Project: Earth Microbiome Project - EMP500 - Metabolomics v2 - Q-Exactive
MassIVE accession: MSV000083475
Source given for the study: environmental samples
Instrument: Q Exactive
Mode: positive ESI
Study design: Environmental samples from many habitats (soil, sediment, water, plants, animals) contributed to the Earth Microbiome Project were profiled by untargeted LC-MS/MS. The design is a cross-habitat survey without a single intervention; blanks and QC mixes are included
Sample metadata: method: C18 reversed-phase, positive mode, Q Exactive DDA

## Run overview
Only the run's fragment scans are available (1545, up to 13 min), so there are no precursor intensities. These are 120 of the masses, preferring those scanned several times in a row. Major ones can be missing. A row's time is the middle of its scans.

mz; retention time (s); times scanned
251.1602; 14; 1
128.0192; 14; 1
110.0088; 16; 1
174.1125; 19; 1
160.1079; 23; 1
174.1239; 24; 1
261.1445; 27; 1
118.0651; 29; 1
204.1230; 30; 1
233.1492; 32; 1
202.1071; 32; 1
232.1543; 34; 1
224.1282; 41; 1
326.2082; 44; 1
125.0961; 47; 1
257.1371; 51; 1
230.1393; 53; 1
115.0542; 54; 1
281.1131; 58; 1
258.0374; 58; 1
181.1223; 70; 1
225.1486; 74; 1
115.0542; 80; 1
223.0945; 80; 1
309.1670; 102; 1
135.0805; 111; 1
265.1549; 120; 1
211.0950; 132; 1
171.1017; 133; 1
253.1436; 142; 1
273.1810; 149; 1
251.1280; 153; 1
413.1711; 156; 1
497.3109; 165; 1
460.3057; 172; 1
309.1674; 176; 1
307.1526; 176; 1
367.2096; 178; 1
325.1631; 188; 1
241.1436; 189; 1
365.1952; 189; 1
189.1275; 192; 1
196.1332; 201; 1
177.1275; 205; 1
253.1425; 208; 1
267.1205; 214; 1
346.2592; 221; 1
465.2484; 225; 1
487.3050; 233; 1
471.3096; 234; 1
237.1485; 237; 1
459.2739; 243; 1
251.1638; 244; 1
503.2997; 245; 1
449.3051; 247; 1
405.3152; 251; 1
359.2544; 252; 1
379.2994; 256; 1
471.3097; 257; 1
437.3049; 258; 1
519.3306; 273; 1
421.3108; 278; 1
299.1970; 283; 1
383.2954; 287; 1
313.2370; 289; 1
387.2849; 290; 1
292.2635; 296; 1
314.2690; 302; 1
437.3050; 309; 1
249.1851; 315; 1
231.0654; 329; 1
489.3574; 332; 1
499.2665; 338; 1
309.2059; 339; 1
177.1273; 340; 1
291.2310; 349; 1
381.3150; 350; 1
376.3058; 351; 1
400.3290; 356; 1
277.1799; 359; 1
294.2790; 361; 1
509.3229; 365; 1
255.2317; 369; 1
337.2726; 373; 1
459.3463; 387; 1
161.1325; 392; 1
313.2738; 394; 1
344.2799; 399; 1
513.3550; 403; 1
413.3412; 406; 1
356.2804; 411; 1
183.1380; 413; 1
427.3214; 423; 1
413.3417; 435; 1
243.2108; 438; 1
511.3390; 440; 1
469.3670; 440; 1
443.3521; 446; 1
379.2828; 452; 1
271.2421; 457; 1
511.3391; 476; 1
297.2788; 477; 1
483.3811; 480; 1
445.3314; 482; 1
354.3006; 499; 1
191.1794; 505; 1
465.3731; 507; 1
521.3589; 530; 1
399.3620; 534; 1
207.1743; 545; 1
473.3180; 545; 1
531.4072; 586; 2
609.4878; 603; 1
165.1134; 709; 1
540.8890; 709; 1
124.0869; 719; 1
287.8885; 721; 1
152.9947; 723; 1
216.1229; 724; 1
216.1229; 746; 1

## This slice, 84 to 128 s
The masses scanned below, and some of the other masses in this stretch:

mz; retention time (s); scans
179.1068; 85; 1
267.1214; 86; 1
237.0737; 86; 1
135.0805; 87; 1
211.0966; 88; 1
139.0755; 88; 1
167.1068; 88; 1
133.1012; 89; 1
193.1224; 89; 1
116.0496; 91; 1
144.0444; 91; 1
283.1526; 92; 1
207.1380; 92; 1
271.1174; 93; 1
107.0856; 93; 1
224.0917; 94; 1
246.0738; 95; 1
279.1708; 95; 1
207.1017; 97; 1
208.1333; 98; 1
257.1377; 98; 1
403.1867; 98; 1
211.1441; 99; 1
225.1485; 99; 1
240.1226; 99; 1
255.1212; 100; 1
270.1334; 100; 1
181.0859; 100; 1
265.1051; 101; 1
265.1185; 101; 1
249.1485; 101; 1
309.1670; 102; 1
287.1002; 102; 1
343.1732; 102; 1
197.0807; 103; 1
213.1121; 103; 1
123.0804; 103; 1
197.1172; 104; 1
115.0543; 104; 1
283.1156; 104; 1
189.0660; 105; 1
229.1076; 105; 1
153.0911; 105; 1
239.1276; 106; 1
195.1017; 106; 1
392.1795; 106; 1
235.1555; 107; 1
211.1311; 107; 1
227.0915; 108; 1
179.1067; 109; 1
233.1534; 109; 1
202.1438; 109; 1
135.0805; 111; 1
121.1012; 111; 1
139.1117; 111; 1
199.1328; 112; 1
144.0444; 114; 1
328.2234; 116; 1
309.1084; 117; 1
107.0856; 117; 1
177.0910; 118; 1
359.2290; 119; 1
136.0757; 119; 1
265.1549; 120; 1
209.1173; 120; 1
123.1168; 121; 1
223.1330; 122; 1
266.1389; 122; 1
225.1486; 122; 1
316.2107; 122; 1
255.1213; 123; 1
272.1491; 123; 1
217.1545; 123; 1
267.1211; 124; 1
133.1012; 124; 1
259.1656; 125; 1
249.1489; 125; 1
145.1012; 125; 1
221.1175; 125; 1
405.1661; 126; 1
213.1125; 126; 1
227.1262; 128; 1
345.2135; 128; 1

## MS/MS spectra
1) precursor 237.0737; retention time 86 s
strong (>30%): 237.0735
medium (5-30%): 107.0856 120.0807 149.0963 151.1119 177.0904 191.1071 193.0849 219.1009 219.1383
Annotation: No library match. No confident formula. Precursor loses CO2 to 193.0849. Low-mass fragments fit 107.0856 C8H11+.

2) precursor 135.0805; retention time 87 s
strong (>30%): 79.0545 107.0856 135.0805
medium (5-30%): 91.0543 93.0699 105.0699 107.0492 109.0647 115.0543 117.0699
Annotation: Ion formula C9H11O+; adduct and structure open. Confidence 1.00.
Peak formulas, by exact mass: 79.0545 C6H7+ loss of C3H4O; 91.0543 C7H7+ loss of C2H4O; 93.0699 C7H9+ loss of C2H2O; 105.0699 C8H9+ loss of CH2O; 107.0492 C7H7O+ loss of C2H4; 107.0856 C8H11+ loss of CO; 109.0647 C7H9O+ loss of C2H2; 117.0699 C9H9+ loss of H2O; 135.0805 C9H11O+ precursor

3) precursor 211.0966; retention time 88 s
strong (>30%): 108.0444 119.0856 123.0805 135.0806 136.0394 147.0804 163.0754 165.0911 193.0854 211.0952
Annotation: Ion formula C11H15O4+; adduct and structure open. Confidence 1.00.
Peak formulas, by exact mass: 119.0856 C9H11+ loss of C2H4O4; 123.0805 C8H11O+ loss of C3H4O3; 135.0806 C9H11O+ loss of C2H4O3; 147.0804 C10H11O+ loss of CH2O2 + H2O; 163.0754 C10H11O2+ loss of CH4O2; 165.0911 C10H13O2+ loss of CH2O2; 193.0854 C11H13O3+ loss of H2O; 211.0952 C11H15O4+ precursor

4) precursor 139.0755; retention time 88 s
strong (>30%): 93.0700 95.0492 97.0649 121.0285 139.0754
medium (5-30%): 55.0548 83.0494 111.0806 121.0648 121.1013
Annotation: Likely formula C8H10O2 ([M+H]+, ion C8H11O2+). Confidence 0.95.
Peak formulas, by exact mass: 55.0548 C4H7+ loss of C4H4O2; 83.0494 C5H7O+ loss of C3H4O; 93.0700 C7H9+ loss of CH2O2; 95.0492 C6H7O+ loss of C2H4O; 97.0649 C6H9O+ loss of C2H2O; 111.0806 C7H11O+ loss of CO; 121.0648 C8H9O+ loss of H2O; 139.0754 C8H11O2+ precursor

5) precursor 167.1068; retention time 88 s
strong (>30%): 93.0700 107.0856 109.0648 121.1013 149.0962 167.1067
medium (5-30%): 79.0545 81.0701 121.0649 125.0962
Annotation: Ion formula C10H15O2+; adduct and structure open. Confidence 1.00.
Peak formulas, by exact mass: 79.0545 C6H7+ loss of C4H8O2; 81.0701 C6H9+ loss of C4H6O2; 93.0700 C7H9+ loss of C3H6O2; 107.0856 C8H11+ loss of C2H4O2; 109.0648 C7H9O+ loss of C3H6O; 121.0649 C8H9O+ loss of C2H6O; 125.0962 C8H13O+ loss of C2H2O; 149.0962 C10H13O+ loss of H2O; 167.1067 C10H15O2+ precursor

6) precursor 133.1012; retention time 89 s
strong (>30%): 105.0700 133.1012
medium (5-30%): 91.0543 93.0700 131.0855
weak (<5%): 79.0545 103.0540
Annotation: Ion formula C10H13+; adduct and structure open. Confidence 1.00.
Peak formulas, by exact mass: 79.0545 C6H7+ loss of C4H6; 91.0543 C7H7+ loss of C3H6; 93.0700 C7H9+ loss of C3H4; 105.0700 C8H9+ loss of C2H4

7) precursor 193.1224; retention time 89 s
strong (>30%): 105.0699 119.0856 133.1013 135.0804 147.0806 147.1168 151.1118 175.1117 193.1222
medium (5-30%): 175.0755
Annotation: Ion formula C12H17O2+; adduct and structure open. Confidence 1.00.
Possible structures for C12H18O3 [M+H-H2O]+ (probability): Jasmonic acid, CCC=CCC1C(=O)CCC1CC(=O)O: 0.15; none of these: 0.85
Peak formulas, by exact mass: 105.0699 C8H9+ loss of C4H8O2; 119.0856 C9H11+ loss of C3H6O2; 135.0804 C9H11O+ loss of C3H6O; 147.0806 C10H11O+ loss of C2H6O; 151.1118 C10H15O+ loss of C2H2O; 175.1117 C12H15O+ loss of H2O; 193.1222 C12H17O2+ precursor

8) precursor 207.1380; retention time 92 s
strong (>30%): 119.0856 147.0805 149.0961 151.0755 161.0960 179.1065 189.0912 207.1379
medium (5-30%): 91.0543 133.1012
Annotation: Likely formula C13H18O2 ([M+H]+, ion C13H19O2+). Confidence 0.77.
Possible structures for C13H18O2 [M+H]+ (probability): 4-Oxo-b-ionone, CC(=O)C=CC1=C(C)C(=O)CCC1(C)C: 0.07; CC1=CCC2(O1)C(C)=CC(=O)CC2(C)C: 0.06; 3,5,5-trimethyl-4-[(E)-3-oxobut-1-enyl]cyclohex-3-en-1-one, CC(=O)C=CC1=C(C)CC(=O)CC1(C)C: 0.05; none of these: 0.82
Peak formulas, by exact mass: 91.0543 C7H7+; 119.0856 C9H11+ loss of C4H8O2; 147.0805 C10H11O+ loss of C3H8O; 149.0961 C10H13O+ loss of C3H6O; 151.0755 C9H11O2+ loss of C4H8; 161.0960 C11H13O+ loss of C2H6O; 179.1065 C11H15O2+ loss of C2H4; 207.1379 C13H19O2+ precursor

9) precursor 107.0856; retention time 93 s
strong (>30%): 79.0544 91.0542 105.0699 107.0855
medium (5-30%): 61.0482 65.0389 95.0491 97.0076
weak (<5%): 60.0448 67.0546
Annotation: Ion formula C8H11+; adduct and structure open. Confidence 1.00.
Peak formulas, by exact mass: 65.0389 C5H5+ loss of C3H6; 79.0544 C6H7+ loss of C2H4; 91.0542 C7H7+ loss of CH4; 107.0855 C8H11+ precursor

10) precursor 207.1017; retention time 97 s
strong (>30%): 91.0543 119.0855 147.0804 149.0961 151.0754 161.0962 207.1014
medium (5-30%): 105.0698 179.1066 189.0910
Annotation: Ion formula C12H15O3+; adduct and structure open. Confidence 1.00.
Peak formulas, by exact mass: 91.0543 C7H7+; 105.0698 C8H9+; 119.0855 C9H11+ loss of C3H4O3; 147.0804 C10H11O+ loss of C2H4O2; 149.0961 C10H13O+ loss of C2H2O2; 151.0754 C9H11O2+ loss of C3H4O; 161.0962 C11H13O+ loss of CH2O2; 179.1066 C11H15O2+ loss of CO; 189.0910 C12H13O2+ loss of H2O; 207.1014 C12H15O3+ precursor

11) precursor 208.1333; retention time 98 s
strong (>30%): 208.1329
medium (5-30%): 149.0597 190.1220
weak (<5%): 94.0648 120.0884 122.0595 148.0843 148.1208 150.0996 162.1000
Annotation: Ion formula C12H18NO2+; adduct and structure open. Confidence 1.00.
Peak formulas, by exact mass: 94.0648 C6H8N+; 122.0595 C7H8NO+ loss of C5H10O; 149.0597 C9H9O2+ loss of C3H9N; 190.1220 C12H16NO+ loss of H2O; 208.1329 C12H18NO2+ precursor

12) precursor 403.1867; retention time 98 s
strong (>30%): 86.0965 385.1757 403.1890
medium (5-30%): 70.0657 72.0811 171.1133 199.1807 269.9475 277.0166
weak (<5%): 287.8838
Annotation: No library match. Ranked ion formulas (unconfirmed): C21H27N2O6+, score 0.88. Top candidate: [M+H]+ of C21H26N2O6. Assuming C21H27N2O6+: peaks explained: 385.1757 C21H25N2O5+, 171.1133 C8H15N2O2+, 86.0965 C5H12N+, 72.0811 C4H10N+, 70.0657 C4H8N+. Precursor loses H2O to 385.1757.

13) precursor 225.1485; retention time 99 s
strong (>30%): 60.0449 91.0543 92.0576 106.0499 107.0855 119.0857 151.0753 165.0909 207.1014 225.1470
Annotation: Likely formula C13H20O3 ([M+H]+, ion C13H21O3+). Confidence 0.96.
Peak formulas, by exact mass: 91.0543 C7H7+; 107.0855 C8H11+; 119.0857 C9H11+; 151.0753 C9H11O2+ loss of C4H10O; 165.0909 C10H13O2+ loss of C3H8O; 225.1470 C13H21O3+ precursor

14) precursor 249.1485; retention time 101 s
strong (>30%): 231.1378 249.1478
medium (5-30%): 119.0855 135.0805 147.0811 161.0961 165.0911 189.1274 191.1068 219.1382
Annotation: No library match. No confident formula. Precursor loses H2O to 231.1378, CH2O to 219.1382, C2H4O2 to 189.1274. Low-mass fragments fit 165.0911 C10H13O2+, 135.0805 C9H11O+, 119.0855 C9H11+.

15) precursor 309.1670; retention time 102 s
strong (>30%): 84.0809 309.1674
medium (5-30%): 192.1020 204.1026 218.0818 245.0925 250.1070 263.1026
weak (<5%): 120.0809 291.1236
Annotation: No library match. No confident formula. Low-mass fragments fit 120.0809 C8H10N+, 84.0809 C5H10N+. Commonly read as 84.0809 (lysine or pipecolate immonium), though other structures fit.

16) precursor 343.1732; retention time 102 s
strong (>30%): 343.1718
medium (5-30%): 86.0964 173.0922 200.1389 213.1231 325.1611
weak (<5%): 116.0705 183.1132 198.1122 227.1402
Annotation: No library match. Ranked ion formulas (unconfirmed): C13H23N6O5+, score 0.40. Low-mass fragments fit 173.0922 C7H13N2O3+, 116.0705 C5H10NO2+, 86.0964 C5H12N+. Commonly read as 86.0964 (leucine or isoleucine immonium), though other structures fit.

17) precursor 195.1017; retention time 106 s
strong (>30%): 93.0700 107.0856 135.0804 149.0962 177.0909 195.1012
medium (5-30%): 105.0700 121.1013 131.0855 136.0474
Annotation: Ion formula C11H15O3+; adduct and structure open. Confidence 1.00.
Peak formulas, by exact mass: 93.0700 C7H9+; 105.0700 C8H9+ loss of C3H6O3; 107.0856 C8H11+ loss of C3H4O3; 135.0804 C9H11O+ loss of C2H4O2; 149.0962 C10H13O+ loss of CH2O2; 177.0909 C11H13O2+ loss of H2O; 195.1012 C11H15O3+ precursor

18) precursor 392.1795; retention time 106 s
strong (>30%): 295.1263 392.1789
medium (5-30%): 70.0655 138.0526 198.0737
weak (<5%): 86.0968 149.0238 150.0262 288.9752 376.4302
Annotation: Likely formula C17H27N3O6 ([M+Na]+, ion C17H27N3NaO6+). Confidence 0.97.
Peak formulas, by exact mass: 70.0655 C4H8N+; 86.0968 C5H12N+; 138.0526 C5H9NNaO2+; 149.0238 C8H5O3+; 198.0737 C7H13NNaO4+; 295.1263 C12H20N2NaO5+ loss of C5H7NO; 392.1789 C17H27N3NaO6+ precursor

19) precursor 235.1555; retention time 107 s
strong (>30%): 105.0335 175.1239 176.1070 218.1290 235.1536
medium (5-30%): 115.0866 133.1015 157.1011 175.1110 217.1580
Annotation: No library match. No confident formula. Precursor loses NH3 to 218.1290. Low-mass fragments fit 115.0866 C5H11N2O+.

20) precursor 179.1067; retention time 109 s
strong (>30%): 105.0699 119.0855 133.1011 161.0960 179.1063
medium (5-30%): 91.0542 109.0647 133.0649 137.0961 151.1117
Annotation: Ion formula C11H15O2+; adduct and structure open. Confidence 1.00.
Peak formulas, by exact mass: 91.0542 C7H7+ loss of C4H8O2; 105.0699 C8H9+ loss of C3H6O2; 109.0647 C7H9O+ loss of C4H6O; 119.0855 C9H11+ loss of C2H4O2; 133.0649 C9H9O+ loss of C2H6O; 137.0961 C9H13O+ loss of C2H2O; 151.1117 C10H15O+ loss of CO; 161.0960 C11H13O+ loss of H2O; 179.1063 C11H15O2+ precursor

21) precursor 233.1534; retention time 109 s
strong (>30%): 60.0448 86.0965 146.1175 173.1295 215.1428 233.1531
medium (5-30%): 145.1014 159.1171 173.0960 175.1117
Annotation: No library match. No confident formula. Precursor loses H2O to 215.1428. Low-mass fragments fit 86.0965 C5H12N+. Commonly read as 86.0965 (leucine or isoleucine immonium), though other structures fit.

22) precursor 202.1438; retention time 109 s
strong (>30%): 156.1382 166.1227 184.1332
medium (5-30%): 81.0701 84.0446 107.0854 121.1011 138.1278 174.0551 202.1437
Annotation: Likely formula C10H19NO3 ([M+H]+, ion C10H20NO3+). Confidence 0.80.
Possible structures for C10H19NO3 [M+H]+ (probability): 10-amino-9-oxodecanoic acid, NCC(=O)CCCCCCCC(=O)O: 0.10; none of these: 0.90
Peak formulas, by exact mass: 81.0701 C6H9+; 84.0446 C4H6NO+; 107.0854 C8H11+; 138.1278 C9H16N+ loss of CH2O2 + H2O; 156.1382 C9H18NO+ loss of CH2O2; 166.1227 C10H16NO+ loss of 2 H2O; 184.1332 C10H18NO2+ loss of H2O; 202.1437 C10H20NO3+ precursor

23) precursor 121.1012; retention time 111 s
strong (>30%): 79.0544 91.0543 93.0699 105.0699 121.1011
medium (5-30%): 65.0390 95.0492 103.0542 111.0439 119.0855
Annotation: Ion formula C9H13+; adduct and structure open. Confidence 1.00.
Peak formulas, by exact mass: 65.0390 C5H5+ loss of C4H8; 79.0544 C6H7+ loss of C3H6; 91.0543 C7H7+ loss of C2H6; 93.0699 C7H9+ loss of C2H4; 105.0699 C8H9+ loss of CH4

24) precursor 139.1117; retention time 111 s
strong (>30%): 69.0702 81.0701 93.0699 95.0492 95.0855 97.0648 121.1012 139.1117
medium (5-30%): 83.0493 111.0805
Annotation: Ion formula C9H15O+; adduct and structure open. Confidence 1.00.
Peak formulas, by exact mass: 69.0702 C5H9+ loss of C4H6O; 81.0701 C6H9+ loss of C3H6O; 83.0493 C5H7O+ loss of C4H8; 93.0699 C7H9+ loss of C2H6O; 95.0492 C6H7O+ loss of C3H8; 95.0855 C7H11+ loss of C2H4O; 97.0648 C6H9O+ loss of C3H6; 111.0805 C7H11O+ loss of C2H4; 139.1117 C9H15O+ precursor

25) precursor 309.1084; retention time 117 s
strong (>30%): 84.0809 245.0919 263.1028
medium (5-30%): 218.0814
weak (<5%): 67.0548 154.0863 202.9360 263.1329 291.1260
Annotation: Ion formula probably C14H17N2O6+. Confidence 0.51.
Possible structures for C14H16N2O6 [M+H]+ (probability): Indicaxanthin, O=C([O-])C1=CC(=CC=[N+]2CCCC2C(=O)O)CC(C(=O)O)N1: 0.47; none of these: 0.53
Peak formulas, by exact mass: 84.0809 C5H10N+; 218.0814 C12H12NO3+ loss of C2H5NO3; 245.0919 C13H13N2O3+ loss of CH2O2 + H2O; 263.1028 C13H15N2O4+ loss of CH2O2

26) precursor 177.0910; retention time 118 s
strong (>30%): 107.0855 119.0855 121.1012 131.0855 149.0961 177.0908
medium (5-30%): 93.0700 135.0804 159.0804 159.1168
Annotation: Ion formula C11H13O2+; adduct and structure open. Confidence 1.00.
Peak formulas, by exact mass: 93.0700 C7H9+ loss of C4H4O2; 107.0855 C8H11+ loss of C3H2O2; 119.0855 C9H11+ loss of C2H2O2; 135.0804 C9H11O+ loss of C2H2O; 149.0961 C10H13O+ loss of CO; 159.0804 C11H11O+ loss of H2O; 177.0908 C11H13O2+ precursor

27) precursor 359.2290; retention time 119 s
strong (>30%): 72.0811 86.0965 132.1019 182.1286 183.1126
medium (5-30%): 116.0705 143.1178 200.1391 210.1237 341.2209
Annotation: Tentatively Gln-Val-Leu, CC(C)CC(NC(=O)C(NC(=O)C(N)CCC(N)=O)C(C)C)C(=O)O or a related isomer (C16H30N4O5, [M+H]+). Confidence 0.51.
Possible structures for C16H30N4O5 [M+H]+ (probability): Gln-Val-Leu, CC(C)CC(NC(=O)C(NC(=O)C(N)CCC(N)=O)C(C)C)C(=O)O: 0.33; Gln-Val-Ile, CCC(C)C(NC(=O)C(NC(=O)C(N)CCC(N)=O)C(C)C)C(=O)O: 0.12; none of these: 0.55
Peak formulas, by exact mass: 72.0811 C4H10N+; 86.0965 C5H12N+; 116.0705 C5H10NO2+; 132.1019 C6H14NO2+; 143.1178 C7H15N2O+; 182.1286 C9H16N3O+; 183.1126 C9H15N2O2+; 200.1391 C9H18N3O2+; 210.1237 C10H16N3O2+

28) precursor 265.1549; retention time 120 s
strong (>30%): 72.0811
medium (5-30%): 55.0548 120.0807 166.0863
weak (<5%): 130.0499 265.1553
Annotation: Likely Valylphenylalanine, CC(C)C(N)C(=O)NC(Cc1ccccc1)C(=O)O or a close isomer (C14H20N2O3, [M+H]+). Confidence 0.77. Likely class: Carboxylic acids and derivatives.
Peak formulas, by exact mass: 55.0548 C4H7+; 72.0811 C4H10N+; 120.0807 C8H10N+; 166.0863 C9H12NO2+ loss of C5H9NO; 265.1553 C14H21N2O3+ precursor

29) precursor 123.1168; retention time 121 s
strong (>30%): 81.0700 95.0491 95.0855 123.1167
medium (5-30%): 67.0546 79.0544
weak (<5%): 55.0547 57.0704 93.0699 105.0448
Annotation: Ion formula C9H15+; adduct and structure open. Confidence 0.98.
Peak formulas, by exact mass: 57.0704 C4H9+ loss of C5H6; 67.0546 C5H7+ loss of C4H8; 79.0544 C6H7+ loss of C3H8; 81.0700 C6H9+ loss of C3H6; 93.0699 C7H9+ loss of C2H6; 95.0855 C7H11+ loss of C2H4

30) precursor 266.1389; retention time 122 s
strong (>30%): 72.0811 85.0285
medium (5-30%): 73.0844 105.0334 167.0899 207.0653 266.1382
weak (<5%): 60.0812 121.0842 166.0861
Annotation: Ion formula C14H20NO4+; adduct and structure open. Confidence 1.00.
Peak formulas, by exact mass: 60.0812 C3H10N+; 72.0811 C4H10N+; 85.0285 C4H5O2+; 105.0334 C7H5O+; 166.0861 C9H12NO2+; 207.0653 C11H11O4+ loss of C3H9N; 266.1382 C14H20NO4+ precursor

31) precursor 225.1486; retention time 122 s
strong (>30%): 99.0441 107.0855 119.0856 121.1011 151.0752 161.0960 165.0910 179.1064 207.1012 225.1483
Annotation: Likely formula C13H20O3 ([M+H]+, ion C13H21O3+). Confidence 0.73.
Peak formulas, by exact mass: 99.0441 C5H7O2+; 107.0855 C8H11+; 119.0856 C9H11+; 151.0752 C9H11O2+ loss of C4H10O; 161.0960 C11H13O+; 165.0910 C10H13O2+ loss of C3H8O; 179.1064 C11H15O2+ loss of C2H6O; 225.1483 C13H21O3+ precursor

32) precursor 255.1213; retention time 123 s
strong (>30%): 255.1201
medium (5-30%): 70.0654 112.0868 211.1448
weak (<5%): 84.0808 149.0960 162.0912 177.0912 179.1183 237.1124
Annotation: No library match. No confident formula. Low-mass fragments fit 149.0960 C10H13O+, 112.0868 C5H10N3+, 84.0808 C5H10N+, 70.0654 C4H8N+. Commonly read as 84.0808 (lysine or pipecolate immonium), 70.0654 (proline immonium), though other structures fit.

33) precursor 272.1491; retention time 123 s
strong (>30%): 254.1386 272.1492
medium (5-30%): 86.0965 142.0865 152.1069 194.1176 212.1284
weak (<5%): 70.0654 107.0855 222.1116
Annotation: Likely formula C13H21NO5 ([M+H]+, ion C13H22NO5+). Confidence 0.87.
Peak formulas, by exact mass: 70.0654 C4H8N+; 86.0965 C5H12N+; 107.0855 C8H11+; 142.0865 C7H12NO2+; 152.1069 C9H14NO+; 194.1176 C11H16NO2+ loss of C2H6O3; 212.1284 C11H18NO3+ loss of C2H4O2; 222.1116 C12H16NO3+; 254.1386 C13H20NO4+ loss of H2O; 272.1492 C13H22NO5+ precursor

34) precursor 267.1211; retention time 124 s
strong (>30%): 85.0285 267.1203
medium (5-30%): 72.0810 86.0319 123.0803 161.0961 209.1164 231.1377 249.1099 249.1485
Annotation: Ion formula probably C12H20NaO5+. This ion alone may not settle the call. Confidence 0.77.
Peak formulas, by exact mass: 85.0285 C4H5O2+; 123.0803 C8H11O+; 161.0961 C11H13O+; 209.1164 C12H17O3+; 249.1099 C12H18NaO4+ loss of H2O; 267.1203 C12H20NaO5+ precursor

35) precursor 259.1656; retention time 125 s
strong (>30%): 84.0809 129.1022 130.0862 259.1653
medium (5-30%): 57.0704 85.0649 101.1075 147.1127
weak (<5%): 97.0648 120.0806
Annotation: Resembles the [M+H]+ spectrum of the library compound (CCCC=CC(=O)NC(CCCCN)C(=O)O, m/z 243.1703); the precursor differs by +O. Ion C12H23N2O4+, neutral C12H22N2O4. Likely change: an extra oxygen (hydroxylated or oxidized form). Treat the relationship as a lead only.
Peak formulas, by exact mass: 84.0809 C5H10N+; 85.0649 C5H9O+; 97.0648 C6H9O+; 101.1075 C5H13N2+; 129.1022 C6H13N2O+; 130.0862 C6H12NO2+; 259.1653 C12H23N2O4+ precursor

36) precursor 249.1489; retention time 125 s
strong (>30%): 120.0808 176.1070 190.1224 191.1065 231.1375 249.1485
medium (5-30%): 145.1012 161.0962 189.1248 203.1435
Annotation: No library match. No confident formula. Precursor loses H2O to 231.1375, CH2O2 to 203.1435.

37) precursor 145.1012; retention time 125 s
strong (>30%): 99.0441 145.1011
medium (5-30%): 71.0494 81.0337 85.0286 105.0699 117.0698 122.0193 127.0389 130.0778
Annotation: Ion formula probably C11H13+.

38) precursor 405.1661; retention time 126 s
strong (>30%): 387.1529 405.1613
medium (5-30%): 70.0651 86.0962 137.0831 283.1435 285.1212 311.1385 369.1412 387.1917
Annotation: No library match. No confident formula. Low-mass fragments fit 86.0962 C5H12N+, 70.0651 C4H8N+.

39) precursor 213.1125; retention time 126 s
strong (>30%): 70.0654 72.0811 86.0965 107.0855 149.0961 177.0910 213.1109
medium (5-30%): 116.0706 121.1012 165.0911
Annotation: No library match. No confident formula. Precursor loses 2 H2O to 177.0910, CH2O2 + H2O to 149.0961. Low-mass fragments fit 165.0911 C10H13O2+, 149.0961 C10H13O+, 107.0855 C8H11+, 72.0811 C4H10N+, 70.0654 C4H8N+. Commonly read as 70.0654 (proline immonium), though other structures fit.

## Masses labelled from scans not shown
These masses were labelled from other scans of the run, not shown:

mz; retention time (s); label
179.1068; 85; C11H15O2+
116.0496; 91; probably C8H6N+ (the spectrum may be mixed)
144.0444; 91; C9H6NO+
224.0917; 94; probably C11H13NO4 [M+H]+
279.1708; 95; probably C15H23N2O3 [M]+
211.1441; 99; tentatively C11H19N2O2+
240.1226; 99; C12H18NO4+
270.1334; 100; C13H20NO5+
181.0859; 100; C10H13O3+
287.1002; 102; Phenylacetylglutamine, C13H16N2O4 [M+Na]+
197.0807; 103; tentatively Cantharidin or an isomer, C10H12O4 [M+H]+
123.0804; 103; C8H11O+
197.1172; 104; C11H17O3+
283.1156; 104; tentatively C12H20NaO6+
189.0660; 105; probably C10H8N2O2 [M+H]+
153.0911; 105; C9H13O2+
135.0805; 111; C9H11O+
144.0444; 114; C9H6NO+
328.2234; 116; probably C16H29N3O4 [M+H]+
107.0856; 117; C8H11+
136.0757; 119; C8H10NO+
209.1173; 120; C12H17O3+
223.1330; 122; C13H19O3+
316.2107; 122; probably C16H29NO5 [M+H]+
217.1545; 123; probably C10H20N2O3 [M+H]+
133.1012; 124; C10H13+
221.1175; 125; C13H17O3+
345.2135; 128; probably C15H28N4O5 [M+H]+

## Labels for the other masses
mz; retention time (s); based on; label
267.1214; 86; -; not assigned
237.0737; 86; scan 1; not assigned
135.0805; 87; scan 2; C9H11O+
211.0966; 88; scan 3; C11H15O4+
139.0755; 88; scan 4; probably C8H10O2 [M+H]+
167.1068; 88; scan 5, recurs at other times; C10H15O2+ (perhaps background, or a peak's tail)
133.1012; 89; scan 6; C10H13+
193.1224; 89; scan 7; C12H17O2+
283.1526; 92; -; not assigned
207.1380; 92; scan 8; probably C13H18O2 [M+H]+
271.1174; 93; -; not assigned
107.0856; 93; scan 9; C8H11+
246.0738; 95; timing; probably [M+Na]+ of the molecule that gives 224.0917 (C11H13NO4)
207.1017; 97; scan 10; C12H15O3+
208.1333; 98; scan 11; C12H18NO2+
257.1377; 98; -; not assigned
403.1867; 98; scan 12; not assigned
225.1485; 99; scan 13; probably C13H20O3 [M+H]+
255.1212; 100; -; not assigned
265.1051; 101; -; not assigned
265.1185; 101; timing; probably [M+H]+ of the molecule that gives 287.1002 (Phenylacetylglutamine)
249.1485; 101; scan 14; not assigned
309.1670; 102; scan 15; not assigned
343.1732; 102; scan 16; not assigned
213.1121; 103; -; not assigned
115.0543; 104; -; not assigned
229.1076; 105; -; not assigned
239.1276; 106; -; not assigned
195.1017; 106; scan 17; C11H15O3+
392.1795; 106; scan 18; probably C17H27N3O6 [M+Na]+
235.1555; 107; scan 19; not assigned
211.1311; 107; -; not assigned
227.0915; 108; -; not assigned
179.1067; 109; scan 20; C11H15O2+
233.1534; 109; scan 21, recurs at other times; not assigned (perhaps background, or a peak's tail)
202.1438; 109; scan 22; probably C10H19NO3 [M+H]+
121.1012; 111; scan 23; C9H13+
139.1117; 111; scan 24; C9H15O+
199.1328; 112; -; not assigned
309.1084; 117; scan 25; tentatively C14H17N2O6+
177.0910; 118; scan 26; C11H13O2+
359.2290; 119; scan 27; tentatively Gln-Val-Leu or an isomer, C16H30N4O5 [M+H]+
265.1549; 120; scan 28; likely Valylphenylalanine or an isomer, C14H20N2O3 [M+H]+
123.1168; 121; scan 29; C9H15+
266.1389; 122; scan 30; C14H20NO4+
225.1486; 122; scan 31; probably C13H20O3 [M+H]+
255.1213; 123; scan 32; not assigned
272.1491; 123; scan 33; probably C13H21NO5 [M+H]+
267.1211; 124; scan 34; tentatively C12H20NaO5+
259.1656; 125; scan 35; probably C12H22N2O4 [M+H]+
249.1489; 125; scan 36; not assigned
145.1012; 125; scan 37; tentatively C11H13+
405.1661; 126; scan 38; not assigned
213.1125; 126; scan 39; not assigned
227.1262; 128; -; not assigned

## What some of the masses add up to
- At 94 s, 2 masses probably come from one molecule, C11H13NO4: 224.0917 [M+H]+ and 246.0738 [M+Na]+.
- At 102 s, 2 masses probably come from one molecule, Phenylacetylglutamine (C13H16N2O4): 287.1002 [M+Na]+ and 265.1185 [M+H]+.